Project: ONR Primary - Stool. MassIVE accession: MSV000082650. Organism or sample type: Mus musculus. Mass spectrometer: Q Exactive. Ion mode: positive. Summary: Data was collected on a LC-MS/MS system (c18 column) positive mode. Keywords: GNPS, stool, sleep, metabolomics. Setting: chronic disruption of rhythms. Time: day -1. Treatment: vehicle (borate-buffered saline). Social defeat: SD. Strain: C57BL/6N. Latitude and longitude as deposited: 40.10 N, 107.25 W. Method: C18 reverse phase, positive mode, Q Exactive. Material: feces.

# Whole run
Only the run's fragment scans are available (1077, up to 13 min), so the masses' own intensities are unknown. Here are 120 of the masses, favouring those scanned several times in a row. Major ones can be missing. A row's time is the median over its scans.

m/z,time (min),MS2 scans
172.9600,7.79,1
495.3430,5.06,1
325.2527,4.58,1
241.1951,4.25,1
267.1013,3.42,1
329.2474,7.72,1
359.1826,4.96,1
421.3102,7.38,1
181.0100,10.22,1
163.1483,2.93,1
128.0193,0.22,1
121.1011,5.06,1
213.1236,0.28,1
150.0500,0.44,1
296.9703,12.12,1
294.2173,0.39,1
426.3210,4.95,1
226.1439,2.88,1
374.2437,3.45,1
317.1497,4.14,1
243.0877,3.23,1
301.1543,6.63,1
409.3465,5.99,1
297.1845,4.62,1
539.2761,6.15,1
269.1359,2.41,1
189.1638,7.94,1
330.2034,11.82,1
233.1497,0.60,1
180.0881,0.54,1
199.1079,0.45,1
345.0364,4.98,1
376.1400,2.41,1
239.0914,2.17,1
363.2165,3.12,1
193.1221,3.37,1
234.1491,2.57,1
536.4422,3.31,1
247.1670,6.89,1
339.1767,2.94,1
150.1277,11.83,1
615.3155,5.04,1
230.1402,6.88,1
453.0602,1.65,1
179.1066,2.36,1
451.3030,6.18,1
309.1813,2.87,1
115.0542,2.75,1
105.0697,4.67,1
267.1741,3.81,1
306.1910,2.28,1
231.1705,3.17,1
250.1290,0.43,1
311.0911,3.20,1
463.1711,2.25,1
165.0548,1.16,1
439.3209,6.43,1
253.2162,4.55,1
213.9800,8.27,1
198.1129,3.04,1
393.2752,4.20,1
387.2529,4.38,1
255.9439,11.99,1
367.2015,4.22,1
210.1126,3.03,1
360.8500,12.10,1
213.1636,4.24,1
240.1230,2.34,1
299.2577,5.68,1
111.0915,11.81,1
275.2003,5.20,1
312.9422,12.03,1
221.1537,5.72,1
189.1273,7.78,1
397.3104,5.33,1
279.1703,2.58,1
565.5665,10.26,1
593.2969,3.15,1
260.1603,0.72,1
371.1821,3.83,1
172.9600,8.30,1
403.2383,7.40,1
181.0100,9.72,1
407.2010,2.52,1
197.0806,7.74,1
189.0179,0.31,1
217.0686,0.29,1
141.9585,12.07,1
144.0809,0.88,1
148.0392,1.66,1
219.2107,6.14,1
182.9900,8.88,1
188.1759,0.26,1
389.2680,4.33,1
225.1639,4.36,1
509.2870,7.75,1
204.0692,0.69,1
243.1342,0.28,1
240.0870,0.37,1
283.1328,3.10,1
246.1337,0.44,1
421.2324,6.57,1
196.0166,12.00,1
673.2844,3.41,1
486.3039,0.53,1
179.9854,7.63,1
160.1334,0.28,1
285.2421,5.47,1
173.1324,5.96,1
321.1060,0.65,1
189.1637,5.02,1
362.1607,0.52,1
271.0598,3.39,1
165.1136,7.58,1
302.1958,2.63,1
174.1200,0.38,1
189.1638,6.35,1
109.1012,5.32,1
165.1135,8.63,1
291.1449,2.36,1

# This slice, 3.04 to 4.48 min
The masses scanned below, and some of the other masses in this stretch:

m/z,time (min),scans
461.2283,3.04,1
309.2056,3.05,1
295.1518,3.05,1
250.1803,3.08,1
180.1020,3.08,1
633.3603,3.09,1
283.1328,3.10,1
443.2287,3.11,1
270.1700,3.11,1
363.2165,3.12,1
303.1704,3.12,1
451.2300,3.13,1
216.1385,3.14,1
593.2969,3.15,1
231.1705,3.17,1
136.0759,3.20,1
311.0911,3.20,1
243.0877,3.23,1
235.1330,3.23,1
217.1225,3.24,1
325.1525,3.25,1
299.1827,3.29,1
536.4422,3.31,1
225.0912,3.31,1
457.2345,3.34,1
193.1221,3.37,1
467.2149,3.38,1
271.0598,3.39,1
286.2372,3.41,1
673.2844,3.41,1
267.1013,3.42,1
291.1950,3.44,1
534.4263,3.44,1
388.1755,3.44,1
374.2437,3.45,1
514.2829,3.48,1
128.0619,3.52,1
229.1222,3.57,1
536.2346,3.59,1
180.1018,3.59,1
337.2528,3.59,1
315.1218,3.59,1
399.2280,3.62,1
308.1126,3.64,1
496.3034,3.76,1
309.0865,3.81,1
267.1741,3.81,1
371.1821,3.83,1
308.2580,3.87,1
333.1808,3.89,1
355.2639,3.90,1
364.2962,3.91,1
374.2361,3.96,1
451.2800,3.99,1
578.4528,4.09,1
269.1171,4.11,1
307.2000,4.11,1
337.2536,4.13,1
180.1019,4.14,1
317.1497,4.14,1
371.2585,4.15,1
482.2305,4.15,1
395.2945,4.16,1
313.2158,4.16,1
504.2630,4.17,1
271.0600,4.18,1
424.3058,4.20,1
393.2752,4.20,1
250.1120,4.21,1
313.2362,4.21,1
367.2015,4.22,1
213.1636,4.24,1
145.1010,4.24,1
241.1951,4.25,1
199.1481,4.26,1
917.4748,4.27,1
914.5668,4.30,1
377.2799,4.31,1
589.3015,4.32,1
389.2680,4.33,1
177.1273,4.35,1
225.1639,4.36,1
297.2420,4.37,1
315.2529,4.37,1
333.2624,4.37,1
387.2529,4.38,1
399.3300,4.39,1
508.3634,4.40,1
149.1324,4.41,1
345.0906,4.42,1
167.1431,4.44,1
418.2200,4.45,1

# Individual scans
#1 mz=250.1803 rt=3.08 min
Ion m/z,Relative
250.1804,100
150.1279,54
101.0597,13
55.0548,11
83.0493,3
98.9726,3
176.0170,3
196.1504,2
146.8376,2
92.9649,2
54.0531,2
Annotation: The ion is C15H24NO2+.
Annotated peaks:
  55.0548 C4H7+
  83.0493 C5H7O+
  101.0597 C5H9O2+
  150.1279 C10H16N+
  250.1804 C15H24NO2+ precursor

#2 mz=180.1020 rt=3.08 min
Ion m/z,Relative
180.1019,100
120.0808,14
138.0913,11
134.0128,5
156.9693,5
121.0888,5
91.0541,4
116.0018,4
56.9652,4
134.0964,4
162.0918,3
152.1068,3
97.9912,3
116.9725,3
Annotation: The ion is C10H14NO2+.
Annotated peaks:
  91.0541 C7H7+ loss of C3H7NO2
  120.0808 C8H10N+ loss of C2H4O2
  121.0888 C8H11N+•
  134.0964 C9H12N+ loss of CH2O2
  138.0913 C8H12NO+ loss of C2H2O
  152.1068 C9H14NO+ loss of CO
  162.0918 C10H12NO+ loss of H2O
  180.1019 C10H14NO2+ precursor

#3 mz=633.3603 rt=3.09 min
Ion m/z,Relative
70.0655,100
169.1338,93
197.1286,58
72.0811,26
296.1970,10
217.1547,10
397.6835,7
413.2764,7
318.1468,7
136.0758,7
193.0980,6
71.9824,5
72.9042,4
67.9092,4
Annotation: C31H49N6O8+; most likely C31H48N6O8 as [M+H]+. No structure assigned. Likely class: Polypeptides.
Annotated peaks:
  70.0655 C4H8N+
  72.0811 C4H10N+
  136.0758 C8H10NO+
  169.1338 C9H17N2O+
  193.0980 C10H13N2O2+
  197.1286 C10H17N2O2+
  217.1547 C10H21N2O3+
  296.1970 C15H26N3O3+
  413.2764 C20H37N4O5+
Candidates for C31H48N6O8 [M+H]+, with the chance of each:
  CC(C)C(NC(=O)C(NC(=O)C(NC(=O)C1CCCN1C(=O)C(Cc1ccc(O)cc1)NC(=O)CN)C(C)C)C(C)C)C(=O)O (in silico) 0.22
  not listed 0.78

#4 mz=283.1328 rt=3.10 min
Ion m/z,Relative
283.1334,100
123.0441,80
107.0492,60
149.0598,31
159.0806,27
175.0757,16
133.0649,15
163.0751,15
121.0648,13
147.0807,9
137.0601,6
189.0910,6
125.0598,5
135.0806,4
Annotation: The ion is C18H19O3+.
Annotated peaks:
  107.0492 C7H7O+
  121.0648 C8H9O+
  123.0441 C7H7O2+
  125.0598 C7H9O2+
  133.0649 C9H9O+
  135.0806 C9H11O+
  137.0601 C8H9O2+
  147.0807 C10H11O+
  149.0598 C9H9O2+
  159.0806 C11H11O+
  163.0751 C10H11O2+
  175.0757 C11H11O2+
  189.0910 C12H13O2+ loss of C6H6O
  283.1334 C18H19O3+ precursor

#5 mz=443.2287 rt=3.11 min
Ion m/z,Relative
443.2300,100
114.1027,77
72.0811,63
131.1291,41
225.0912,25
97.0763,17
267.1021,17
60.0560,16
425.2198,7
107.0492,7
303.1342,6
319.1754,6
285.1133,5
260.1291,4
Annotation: C23H31N4O5+; most likely C23H30N4O5 as [M+H]+. No structure assigned.
Annotated peaks:
  72.0811 C4H10N+
  97.0763 C5H9N2+
  107.0492 C7H7O+
  114.1027 C5H12N3+
  131.1291 C5H15N4+
  225.0912 C15H13O2+
  260.1291 C15H18NO3+
  267.1021 C17H15O3+
  285.1133 C17H17O4+
  303.1342 C16H19N2O4+
  425.2198 C23H29N4O4+ loss of H2O
  443.2300 C23H31N4O5+ precursor

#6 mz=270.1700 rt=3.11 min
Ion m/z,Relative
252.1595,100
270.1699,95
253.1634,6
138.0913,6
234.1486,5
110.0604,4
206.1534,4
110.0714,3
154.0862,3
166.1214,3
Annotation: C14H24NO4+; most likely C14H23NO4 as [M+H]+. No structure assigned.
Annotated peaks:
  138.0913 C8H12NO+
  234.1486 C14H20NO2+ loss of 2 H2O
  252.1595 C14H22NO3+ loss of H2O
  270.1699 C14H24NO4+ precursor
Candidates for C14H23NO4 [M+H]+, with the chance of each:
  O=C(O)CCCCCCCC(=O)C=CC=NCCO 0.28
  CCCCCCCC(=O)C1=C(O)C(CCO)NC1=O 0.05
  not listed 0.67

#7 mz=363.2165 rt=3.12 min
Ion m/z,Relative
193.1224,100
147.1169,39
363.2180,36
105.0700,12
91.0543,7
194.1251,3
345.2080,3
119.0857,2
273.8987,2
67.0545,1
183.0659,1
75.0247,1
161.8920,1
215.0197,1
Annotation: C21H31O5+; most likely C21H30O5 as [M+H]+. No structure assigned.
Annotated peaks:
  91.0543 C7H7+
  105.0700 C8H9+
  147.1169 C11H15+
  193.1224 C12H17O2+
  363.2180 C21H31O5+ precursor

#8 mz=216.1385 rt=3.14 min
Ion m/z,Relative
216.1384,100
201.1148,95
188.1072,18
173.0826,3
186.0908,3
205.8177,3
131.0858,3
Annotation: The ion is C14H18NO+.
Annotated peaks:
  188.1072 C12H14NO+ loss of C2H4
  201.1148 C13H15NO+•
  216.1384 C14H18NO+ precursor

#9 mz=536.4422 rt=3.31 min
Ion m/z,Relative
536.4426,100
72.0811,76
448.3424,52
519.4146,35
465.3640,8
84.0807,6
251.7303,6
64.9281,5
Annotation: The ion is C31H58N3O4+. Likely class: Steroids and steroid derivatives.
Annotated peaks:
  72.0811 C4H10N+
  84.0807 C5H10N+
  448.3424 C27H46NO4+ loss of C4H12N2
  519.4146 C31H55N2O4+ loss of NH3
  536.4426 C31H58N3O4+ precursor

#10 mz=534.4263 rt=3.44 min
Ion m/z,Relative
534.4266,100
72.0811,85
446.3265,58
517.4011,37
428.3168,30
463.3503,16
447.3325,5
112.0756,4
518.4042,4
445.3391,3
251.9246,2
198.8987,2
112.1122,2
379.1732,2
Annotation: C31H56N3O4+; most likely C31H55N3O4 as [M+H]+. No structure assigned.
Annotated peaks:
  72.0811 C4H10N+
  112.0756 C6H10NO+
  446.3265 C27H44NO4+ loss of C4H12N2
  517.4011 C31H53N2O4+ loss of NH3
  534.4266 C31H56N3O4+ precursor
Candidates for C31H55N3O4 [M+H]+, with the chance of each:
  CC(CCC(=O)NCCCNCCCCN)C1CCC2C3C(=O)C(O)C4CC(O)CCC4(C)C3CCC12C (in silico) 0.13
  CC(CCC(=O)NCCCNCCCCN)C1CCC2C3C(O)CC4CC(O)CCC4(C)C3CC(=O)C12C (in silico) 0.04
  not listed 0.83

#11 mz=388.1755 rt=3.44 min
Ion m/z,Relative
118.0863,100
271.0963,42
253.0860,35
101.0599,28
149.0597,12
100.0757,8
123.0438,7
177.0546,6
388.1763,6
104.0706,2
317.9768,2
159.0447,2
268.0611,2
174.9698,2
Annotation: Ion formula probably C21H26NO6+.
Annotated peaks:
  100.0757 C5H10NO+
  101.0599 C5H9O2+
  118.0863 C5H12NO2+
  123.0438 C7H7O2+
  149.0597 C9H9O2+
  177.0546 C10H9O3+
  253.0860 C16H13O3+
  271.0963 C16H15O4+
  388.1763 C21H26NO6+ precursor

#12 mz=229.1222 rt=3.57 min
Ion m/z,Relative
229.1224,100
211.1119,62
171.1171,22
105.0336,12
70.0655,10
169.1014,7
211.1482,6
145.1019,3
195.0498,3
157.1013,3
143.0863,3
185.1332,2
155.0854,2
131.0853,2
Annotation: Formula only (level 4): ion C15H17O2+; adduct uncertain.
Annotated peaks:
  105.0336 C7H5O+
  143.0863 C11H11+ loss of C4H6O2
  145.1019 C11H13+ loss of C4H4O2
  157.1013 C12H13+ loss of C3H4O2
  169.1014 C13H13+ loss of C2H4O2
  171.1171 C13H15+ loss of C2H2O2
  211.1119 C15H15O+ loss of H2O
  229.1224 C15H17O2+ precursor

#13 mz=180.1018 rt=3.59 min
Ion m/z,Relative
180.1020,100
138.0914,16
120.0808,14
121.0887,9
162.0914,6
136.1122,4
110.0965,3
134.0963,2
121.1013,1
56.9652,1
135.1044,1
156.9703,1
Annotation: The ion is C10H14NO2+.
Annotated peaks:
  110.0965 C7H12N+ loss of C3H2O2
  120.0808 C8H10N+ loss of C2H4O2
  121.0887 C8H11N+•
  121.1013 C9H13+ loss of CHNO2
  134.0963 C9H12N+ loss of CH2O2
  136.1122 C9H14N+ loss of CO2
  138.0914 C8H12NO+ loss of C2H2O
  162.0914 C10H12NO+ loss of H2O
  180.1020 C10H14NO2+ precursor

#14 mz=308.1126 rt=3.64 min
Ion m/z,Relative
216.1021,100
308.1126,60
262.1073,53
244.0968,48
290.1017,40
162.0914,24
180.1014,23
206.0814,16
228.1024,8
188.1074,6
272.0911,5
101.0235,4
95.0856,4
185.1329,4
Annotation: C15H18NO6+; most likely C15H17NO6 as [M+H]+. No structure assigned.
Annotated peaks:
  162.0914 C10H12NO+
  180.1014 C10H14NO2+
  188.1074 C12H14NO+
  206.0814 C11H12NO3+
  216.1021 C13H14NO2+ loss of C2H4O4
  228.1024 C14H14NO2+ loss of CH4O4
  244.0968 C14H14NO3+ loss of CH2O2 + H2O
  262.1073 C14H16NO4+ loss of CH2O2
  272.0911 C15H14NO4+ loss of 2 H2O
  290.1017 C15H16NO5+ loss of H2O
  308.1126 C15H18NO6+ precursor

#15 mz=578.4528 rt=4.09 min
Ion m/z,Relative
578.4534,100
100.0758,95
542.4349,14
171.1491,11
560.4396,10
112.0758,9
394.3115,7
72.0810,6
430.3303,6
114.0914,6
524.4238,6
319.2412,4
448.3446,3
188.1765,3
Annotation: C33H60N3O5+; most likely C33H59N3O5 as [M+H]+. No structure assigned. Likely class: Steroids and steroid derivatives.
Annotated peaks:
  72.0810 C4H10N+
  100.0758 C5H10NO+
  112.0758 C6H10NO+
  114.0914 C6H12NO+
  171.1491 C9H19N2O+
  430.3303 C27H44NO3+
  578.4534 C33H60N3O5+ precursor
Candidates for C33H59N3O5 [M+H]+, with the chance of each:
  CC(=O)NCCCCNCCCNC(=O)CCC(C)C1CCC2C3C(O)C(O)C4CC(O)CCC4(C)C3CCC12C 0.12
  N-acetyl-spermidine-CA, CC(=O)NCCCCNCCCNC(=O)CCC(C)C1CCC2C3C(O)CC4CC(O)CCC4(C)C3CC(O)C12C 0.09
  CC(=O)NCCCNCCCCNC(=O)CCC(C)C1CCC2C3C(O)CC4CC(O)CCC4(C)C3CC(O)C12C (in silico) 0.03
  not listed 0.76

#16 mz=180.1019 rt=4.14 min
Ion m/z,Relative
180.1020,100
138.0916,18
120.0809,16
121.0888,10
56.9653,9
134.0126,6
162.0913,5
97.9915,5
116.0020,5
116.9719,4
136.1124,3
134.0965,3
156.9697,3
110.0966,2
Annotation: The ion is C10H14NO2+.
Annotated peaks:
  110.0966 C7H12N+ loss of C3H2O2
  120.0809 C8H10N+ loss of C2H4O2
  121.0888 C8H11N+•
  134.0965 C9H12N+ loss of CH2O2
  136.1124 C9H14N+ loss of CO2
  138.0916 C8H12NO+ loss of C2H2O
  162.0913 C10H12NO+ loss of H2O
  180.1020 C10H14NO2+ precursor

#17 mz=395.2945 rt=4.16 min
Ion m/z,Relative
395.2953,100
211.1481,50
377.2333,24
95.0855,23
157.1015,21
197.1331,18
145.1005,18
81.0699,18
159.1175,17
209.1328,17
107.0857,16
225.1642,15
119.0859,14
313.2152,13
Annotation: Ion formula probably C27H39O2+.
Annotated peaks:
  81.0699 C6H9+
  95.0855 C7H11+
  107.0857 C8H11+
  119.0859 C9H11+
  145.1005 C11H13+
  157.1015 C12H13+
  159.1175 C12H15+
  197.1331 C15H17+
  209.1328 C16H17+
  211.1481 C16H19+
  225.1642 C17H21+
  395.2953 C27H39O2+ precursor
Candidates for C27H38O2 [M+H]+, with the chance of each:
  C#CCCC(C)C1CCC2C3=CC=C4CC(OC(C)=O)CCC4(C)C3CCC21C 0.13
  CCC1=C(c2ccoc2)C2(C)CCC3C(C(CC)C=C4CC(O)CCC43C)C2C1 0.06
  C=C(C=CC(C)C(C)=O)C1CCC2C3=CC=C4CC(O)CCC4(C)C3CCC12C 0.04
  C=C1C(=CC=C2CCCC3(C)C2CCC3C(C)C=CC=C2CC2)CC(O)CC1O 0.04
  CC(=CCCC(C)C=O)C1CCC2C3C=CC4=CC(=O)CCC4(C)C3CCC12C 0.03
  not listed 0.70

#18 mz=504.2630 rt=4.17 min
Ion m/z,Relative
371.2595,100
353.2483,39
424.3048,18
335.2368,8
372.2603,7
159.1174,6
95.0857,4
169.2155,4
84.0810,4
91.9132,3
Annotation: C24H42NO8S+; most likely C24H38O8S as [M+NH4]+. No structure assigned.

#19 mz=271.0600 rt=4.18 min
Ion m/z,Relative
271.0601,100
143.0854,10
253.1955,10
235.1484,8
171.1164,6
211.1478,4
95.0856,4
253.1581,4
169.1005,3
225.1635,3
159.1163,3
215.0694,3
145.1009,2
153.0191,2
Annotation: The ion is C15H11O5+. A better scan would help confirm this.

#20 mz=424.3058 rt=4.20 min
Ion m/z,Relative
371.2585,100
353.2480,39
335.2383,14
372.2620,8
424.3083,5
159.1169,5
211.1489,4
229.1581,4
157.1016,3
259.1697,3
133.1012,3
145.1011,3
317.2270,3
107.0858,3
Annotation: Likely 3-Dehydrocholic acid, CC(CCC(=O)O)C1CCC2C3C(O)CC4CC(=O)CCC4(C)C3CC(O)C12C or a close isomer (C24H38O5, [M+NH4]+).
Annotated peaks:
  159.1169 C12H15+
  335.2383 C24H31O+
  353.2480 C24H33O2+
  371.2585 C24H35O3+ loss of 2 H2O + NH3
  424.3083 C24H42NO5+ precursor
Candidates for C24H38O5 [M+NH4]+, with the chance of each:
  3-Dehydrocholic acid, CC(CCC(=O)O)C1CCC2C3C(O)CC4CC(=O)CCC4(C)C3CC(O)C12C 0.39
  not listed 0.61

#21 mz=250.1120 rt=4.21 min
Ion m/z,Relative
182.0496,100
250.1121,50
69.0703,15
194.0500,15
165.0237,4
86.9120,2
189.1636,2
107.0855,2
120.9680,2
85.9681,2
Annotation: Tentatively N-(3-methylbut-2-enyl)-2-methylsulfanyl-7H-purin-6-amine, CSc1nc(NCC=C(C)C)c2[nH]cnc2n1 (C11H15N5S, [M+H]+).
Annotated peaks:
  69.0703 C5H9+
  182.0496 C6H8N5S+ loss of C5H8
  194.0500 C7H8N5S+ loss of C4H8
  250.1121 C11H16N5S+ precursor
Candidates for C11H15N5S [M+H]+, with the chance of each:
  N-(3-methylbut-2-enyl)-2-methylsulfanyl-7H-purin-6-amine, CSc1nc(NCC=C(C)C)c2[nH]cnc2n1 0.61
  not listed 0.39

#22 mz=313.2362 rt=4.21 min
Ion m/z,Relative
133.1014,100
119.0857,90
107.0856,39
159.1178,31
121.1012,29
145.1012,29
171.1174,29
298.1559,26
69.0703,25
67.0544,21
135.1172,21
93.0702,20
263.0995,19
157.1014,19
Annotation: The ion is C18H33O4+. A better scan would help confirm this.
Annotated peaks:
  67.0544 C5H7+
  69.0703 C5H9+
  93.0702 C7H9+
  107.0856 C8H11+
  119.0857 C9H11+
  121.1012 C9H13+
  133.1014 C10H13+
  135.1172 C10H15+
  145.1012 C11H13+
  157.1014 C12H13+
  159.1178 C12H15+
  171.1174 C13H15+

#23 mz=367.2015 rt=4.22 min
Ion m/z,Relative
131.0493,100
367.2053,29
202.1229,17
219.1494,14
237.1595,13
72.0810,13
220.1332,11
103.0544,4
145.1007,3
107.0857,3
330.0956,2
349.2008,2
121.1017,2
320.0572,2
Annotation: C22H27N2O3+; most likely C22H26N2O3 as [M+H]+. No structure assigned.
Annotated peaks:
  72.0810 C4H10N+
  131.0493 C9H7O+
  202.1229 C13H16NO+
  219.1494 C13H19N2O+
  220.1332 C13H18NO2+
  237.1595 C13H21N2O2+
  367.2053 C22H27N2O3+ precursor
Candidates for C22H26N2O3 [M+H]+, with the chance of each:
  O=C(C=Cc1ccccc1)NCCCCNC(=O)CCc1ccc(O)cc1 (in silico) 0.13
  O=C(C=Cc1ccccc1)NCCCCNC(=O)C(O)Cc1ccccc1 (in silico) 0.05
  not listed 0.82

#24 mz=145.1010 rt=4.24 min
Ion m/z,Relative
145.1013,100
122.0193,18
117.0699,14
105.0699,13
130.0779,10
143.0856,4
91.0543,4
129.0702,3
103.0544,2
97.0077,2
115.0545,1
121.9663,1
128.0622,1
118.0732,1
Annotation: The ion is C11H13+.
Annotated peaks:
  91.0543 C7H7+ loss of C4H6
  103.0544 C8H7+ loss of C3H6
  105.0699 C8H9+ loss of C3H4
  115.0545 C9H7+ loss of C2H6
  117.0699 C9H9+ loss of C2H4
  129.0702 C10H9+ loss of CH4
  130.0779 C10H10+•
  145.1013 C11H13+ precursor
Candidates for C11H14O [M+H-H2O]+, with the chance of each:
  4-methyl-1,2,3,4-tetrahydronaphthalen-1-ol, CC1CCC(O)c2ccccc21 0.04
  1-methyl-3,4-dihydro-2H-naphthalen-1-ol, CC1(O)CCCc2ccccc21 0.04
  2,2-dimethyl-1,3-dihydroinden-1-ol, CC1(C)Cc2ccccc2C1O 0.03
  not listed 0.89

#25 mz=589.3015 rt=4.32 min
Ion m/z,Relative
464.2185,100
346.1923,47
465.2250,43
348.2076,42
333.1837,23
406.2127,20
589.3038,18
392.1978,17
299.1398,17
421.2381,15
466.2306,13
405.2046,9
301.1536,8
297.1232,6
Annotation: C33H41N4O6+; most likely C33H40N4O6 as [M+H]+. No structure assigned.
Annotated peaks:
  297.1232 C17H17N2O3+
  299.1398 C17H19N2O3+
  333.1837 C21H23N3O+•
  346.1923 C22H24N3O+
  348.2076 C22H26N3O+
  392.1978 C23H26N3O3+
  406.2127 C24H28N3O3+
  464.2185 C26H30N3O5+
  465.2250 C26H31N3O5+•
  589.3038 C33H41N4O6+ precursor
Candidates for C33H40N4O6 [M+H]+, with the chance of each:
  CC=C1C(=CC2=NC(=Cc3[nH]c(CC4NC(=O)C(CC)=C4C)c(C)c3CCC(=O)O)C(CCC(=O)O)=C2C)NC(=O)C1C (in silico) 0.10
  not listed 0.90

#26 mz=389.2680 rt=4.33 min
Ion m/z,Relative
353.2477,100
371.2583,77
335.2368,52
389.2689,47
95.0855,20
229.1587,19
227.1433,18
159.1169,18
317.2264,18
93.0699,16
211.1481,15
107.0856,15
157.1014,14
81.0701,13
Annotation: C24H37O4+; most likely C24H40O6 as [M+H-2H2O]+. No structure assigned. Likely class: Steroids and steroid derivatives.
Annotated peaks:
  81.0701 C6H9+
  93.0699 C7H9+
  95.0855 C7H11+
  107.0856 C8H11+
  157.1014 C12H13+
  159.1169 C12H15+
  211.1481 C16H19+
  227.1433 C16H19O+
  229.1587 C16H21O+
  317.2264 C24H29+
  335.2368 C24H31O+ loss of 3 H2O
  353.2477 C24H33O2+ loss of 2 H2O
  371.2583 C24H35O3+ loss of H2O
  389.2689 C24H37O4+ precursor
Candidates, with the chance of each:
  3beta,7alpha,12alpha-Trihydroxychol-5-en-24-oic Acid, CC(CCC(=O)O)C1CCC2C3C(O)C=C4CC(O)CCC4(C)C3CC(O)C12C as [M+H-H2O]+ 0.11
  CC(CCC(=O)O)C1CCC2C3C(O)C(O)C4CC(O)CCC4(C)C3CC(O)C12C as [M+H-2H2O]+ 0.05
  CC(CCC(=O)O)C1CCC2C3C(=O)C(O)C4CC(O)CCC4(C)C3CCC12C as [M+H-H2O]+ 0.04
  not listed 0.80

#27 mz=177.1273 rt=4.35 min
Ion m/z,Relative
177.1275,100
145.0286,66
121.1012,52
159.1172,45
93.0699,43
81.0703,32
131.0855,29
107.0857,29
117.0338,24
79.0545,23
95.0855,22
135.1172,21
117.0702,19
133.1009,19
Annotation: The ion is C12H17O+.
Annotated peaks:
  79.0545 C6H7+ loss of C6H10O
  81.0703 C6H9+ loss of C6H8O
  93.0699 C7H9+ loss of C5H8O
  95.0855 C7H11+ loss of C5H6O
  107.0857 C8H11+ loss of C4H6O
  117.0702 C9H9+ loss of C3H8O
  121.1012 C9H13+ loss of C3H4O
  131.0855 C10H11+ loss of C2H6O
  133.1009 C10H13+ loss of C2H4O
  135.1172 C10H15+ loss of C2H2O
  159.1172 C12H15+ loss of H2O
  177.1275 C12H17O+ precursor

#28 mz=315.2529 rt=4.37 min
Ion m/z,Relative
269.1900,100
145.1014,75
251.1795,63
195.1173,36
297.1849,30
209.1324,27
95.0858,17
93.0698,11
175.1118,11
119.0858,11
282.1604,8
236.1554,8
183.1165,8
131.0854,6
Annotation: The ion is C18H35O4+. Another ion of the same compound would help confirm this.

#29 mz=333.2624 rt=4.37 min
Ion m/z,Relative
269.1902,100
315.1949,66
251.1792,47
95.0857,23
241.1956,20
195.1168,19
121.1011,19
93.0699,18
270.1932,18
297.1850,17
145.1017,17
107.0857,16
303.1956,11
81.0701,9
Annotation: Fragments with one fitting formula: 145.1017 C11H13+, 121.1011 C9H13+, 107.0857 C8H11+, 95.0857 C7H11+, 93.0699 C7H9+, 81.0701 C6H9+.

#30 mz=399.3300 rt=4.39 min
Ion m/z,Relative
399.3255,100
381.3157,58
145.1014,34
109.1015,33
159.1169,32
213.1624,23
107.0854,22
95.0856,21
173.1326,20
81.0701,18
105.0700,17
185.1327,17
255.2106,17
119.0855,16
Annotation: Fragments with one fitting formula: 173.1326 C13H17+, 159.1169 C12H15+, 145.1014 C11H13+, 119.0855 C9H11+, 109.1015 C8H13+, 107.0854 C8H11+, 105.0700 C8H9+, 95.0856 C7H11+, 81.0701 C6H9+.

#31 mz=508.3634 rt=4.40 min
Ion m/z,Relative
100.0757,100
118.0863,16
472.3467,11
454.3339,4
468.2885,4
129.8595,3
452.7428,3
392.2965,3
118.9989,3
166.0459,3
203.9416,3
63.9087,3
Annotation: C29H50NO6+; most likely C29H49NO6 as [M+H]+. No structure assigned. Likely class: Steroids and steroid derivatives.
Annotated peaks:
  100.0757 C5H10NO+
  118.0863 C5H12NO2+

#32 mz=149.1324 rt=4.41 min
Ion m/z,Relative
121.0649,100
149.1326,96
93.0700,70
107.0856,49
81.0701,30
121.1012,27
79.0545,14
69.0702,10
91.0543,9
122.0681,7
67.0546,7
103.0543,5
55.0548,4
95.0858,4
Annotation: The ion is C11H17+.
Annotated peaks:
  55.0548 C4H7+ loss of C7H10
  67.0546 C5H7+ loss of C6H10
  69.0702 C5H9+ loss of C6H8
  79.0545 C6H7+ loss of C5H10
  81.0701 C6H9+ loss of C5H8
  91.0543 C7H7+ loss of C4H10
  93.0700 C7H9+ loss of C4H8
  107.0856 C8H11+ loss of C3H6
  121.1012 C9H13+ loss of C2H4
  149.1326 C11H17+ precursor

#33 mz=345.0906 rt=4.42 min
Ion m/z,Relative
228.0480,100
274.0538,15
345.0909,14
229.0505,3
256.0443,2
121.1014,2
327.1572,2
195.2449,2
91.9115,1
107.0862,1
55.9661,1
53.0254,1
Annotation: Formula candidates: C17H17N2O4S+, score 0.87. If right, neutral C17H16N2O4S, [M+H]+. Assuming C17H17N2O4S+: assigned product ions: 274.0538 C14H12NO3S+, 228.0480 C13H10NOS+.

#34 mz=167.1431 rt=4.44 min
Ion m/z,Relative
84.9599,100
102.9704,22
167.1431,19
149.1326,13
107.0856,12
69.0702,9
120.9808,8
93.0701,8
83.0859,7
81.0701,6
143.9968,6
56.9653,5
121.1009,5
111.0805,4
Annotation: The ion is C11H19O+. Much of the strong signal is not assigned to this ion.

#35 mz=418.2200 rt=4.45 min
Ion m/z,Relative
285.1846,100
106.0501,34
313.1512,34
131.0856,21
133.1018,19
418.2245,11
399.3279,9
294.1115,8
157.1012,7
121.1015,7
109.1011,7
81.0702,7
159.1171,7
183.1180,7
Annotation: The ion is C23H32NO6+. Likely class: Prenol lipids.
Annotated peaks:
  81.0702 C6H9+
  106.0501 C3H8NO3+
  109.1011 C8H13+
  121.1015 C9H13+
  131.0856 C10H11+
  133.1018 C10H13+
  157.1012 C12H13+
  159.1171 C12H15+
  285.1846 C19H25O2+
  313.1512 C15H23NO6+•
  418.2245 C23H32NO6+ precursor

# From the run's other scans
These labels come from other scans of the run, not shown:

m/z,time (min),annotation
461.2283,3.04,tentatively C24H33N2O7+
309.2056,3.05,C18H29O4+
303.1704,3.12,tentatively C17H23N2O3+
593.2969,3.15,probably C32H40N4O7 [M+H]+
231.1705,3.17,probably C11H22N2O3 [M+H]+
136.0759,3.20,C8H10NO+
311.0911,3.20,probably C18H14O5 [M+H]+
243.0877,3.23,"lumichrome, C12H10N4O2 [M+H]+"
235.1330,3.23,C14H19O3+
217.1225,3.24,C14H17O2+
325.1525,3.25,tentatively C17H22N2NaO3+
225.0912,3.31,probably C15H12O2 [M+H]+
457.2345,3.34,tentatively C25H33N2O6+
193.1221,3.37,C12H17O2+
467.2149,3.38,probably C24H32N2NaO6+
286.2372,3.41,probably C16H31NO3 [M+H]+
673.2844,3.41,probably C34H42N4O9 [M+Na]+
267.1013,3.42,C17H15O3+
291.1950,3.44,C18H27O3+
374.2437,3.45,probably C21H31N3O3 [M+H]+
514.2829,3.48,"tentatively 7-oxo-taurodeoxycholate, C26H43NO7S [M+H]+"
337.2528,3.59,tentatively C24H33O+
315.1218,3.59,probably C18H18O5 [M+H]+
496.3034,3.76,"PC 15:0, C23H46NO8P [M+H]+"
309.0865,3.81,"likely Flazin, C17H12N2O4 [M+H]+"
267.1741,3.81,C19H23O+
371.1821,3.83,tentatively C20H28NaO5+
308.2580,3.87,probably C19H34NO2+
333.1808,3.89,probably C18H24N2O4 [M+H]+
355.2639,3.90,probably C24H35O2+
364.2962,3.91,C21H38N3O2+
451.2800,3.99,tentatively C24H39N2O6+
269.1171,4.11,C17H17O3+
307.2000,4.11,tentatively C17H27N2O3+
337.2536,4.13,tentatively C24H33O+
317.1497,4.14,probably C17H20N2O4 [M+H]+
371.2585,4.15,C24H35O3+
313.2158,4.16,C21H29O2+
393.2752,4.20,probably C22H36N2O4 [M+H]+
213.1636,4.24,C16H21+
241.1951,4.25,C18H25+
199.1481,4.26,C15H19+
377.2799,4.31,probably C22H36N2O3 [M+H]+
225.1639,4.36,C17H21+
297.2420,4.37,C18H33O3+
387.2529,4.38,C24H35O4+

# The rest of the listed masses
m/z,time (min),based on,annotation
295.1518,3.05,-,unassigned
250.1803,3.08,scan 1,C15H24NO2+
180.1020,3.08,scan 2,C10H14NO2+
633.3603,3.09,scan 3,probably C31H48N6O8 [M+H]+
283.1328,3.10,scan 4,C18H19O3+
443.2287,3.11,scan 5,probably C23H30N4O5 [M+H]+
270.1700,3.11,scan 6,probably C14H23NO4 [M+H]+
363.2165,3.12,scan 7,probably C21H30O5 [M+H]+
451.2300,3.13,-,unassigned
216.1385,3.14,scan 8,C14H18NO+
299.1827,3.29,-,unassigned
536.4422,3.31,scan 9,C31H58N3O4+
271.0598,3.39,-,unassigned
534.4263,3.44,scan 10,probably C31H55N3O4 [M+H]+
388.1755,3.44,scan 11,tentatively C21H26NO6+
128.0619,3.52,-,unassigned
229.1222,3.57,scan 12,C15H17O2+
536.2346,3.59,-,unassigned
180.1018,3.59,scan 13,C10H14NO2+
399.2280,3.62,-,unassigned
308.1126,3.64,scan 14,probably C15H17NO6 [M+H]+
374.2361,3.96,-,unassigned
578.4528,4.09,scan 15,probably C33H59N3O5 [M+H]+
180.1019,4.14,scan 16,C10H14NO2+
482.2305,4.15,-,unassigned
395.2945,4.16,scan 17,tentatively C27H39O2+
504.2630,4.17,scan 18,probably C24H38O8S [M+NH4]+
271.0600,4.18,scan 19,probably C15H11O5+
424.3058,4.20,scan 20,"likely 3-Dehydrocholic acid or an isomer, C24H38O5 [M+NH4]+"
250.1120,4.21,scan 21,"tentatively N-(3-methylbut-2-enyl)-2-methylsulfanyl-7H-purin-6-amine, C11H15N5S [M+H]+"
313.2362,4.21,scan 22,probably C18H33O4+
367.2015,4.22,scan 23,probably C22H26N2O3 [M+H]+
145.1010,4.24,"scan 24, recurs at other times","C11H13+ (perhaps background, or a peak's tail)"
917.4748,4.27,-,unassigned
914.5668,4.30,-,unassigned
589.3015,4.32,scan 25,probably C33H40N4O6 [M+H]+
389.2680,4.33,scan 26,probably C24H40O6 [M+H-2H2O]+
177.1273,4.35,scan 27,C12H17O+
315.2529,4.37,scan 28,probably C18H35O4+
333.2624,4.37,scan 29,unassigned
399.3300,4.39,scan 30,unassigned
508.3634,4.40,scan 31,probably C29H49NO6 [M+H]+
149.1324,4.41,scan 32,C11H17+
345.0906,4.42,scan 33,unassigned
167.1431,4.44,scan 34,probably C11H19O+ (the spectrum may be mixed)
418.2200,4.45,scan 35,C23H32NO6+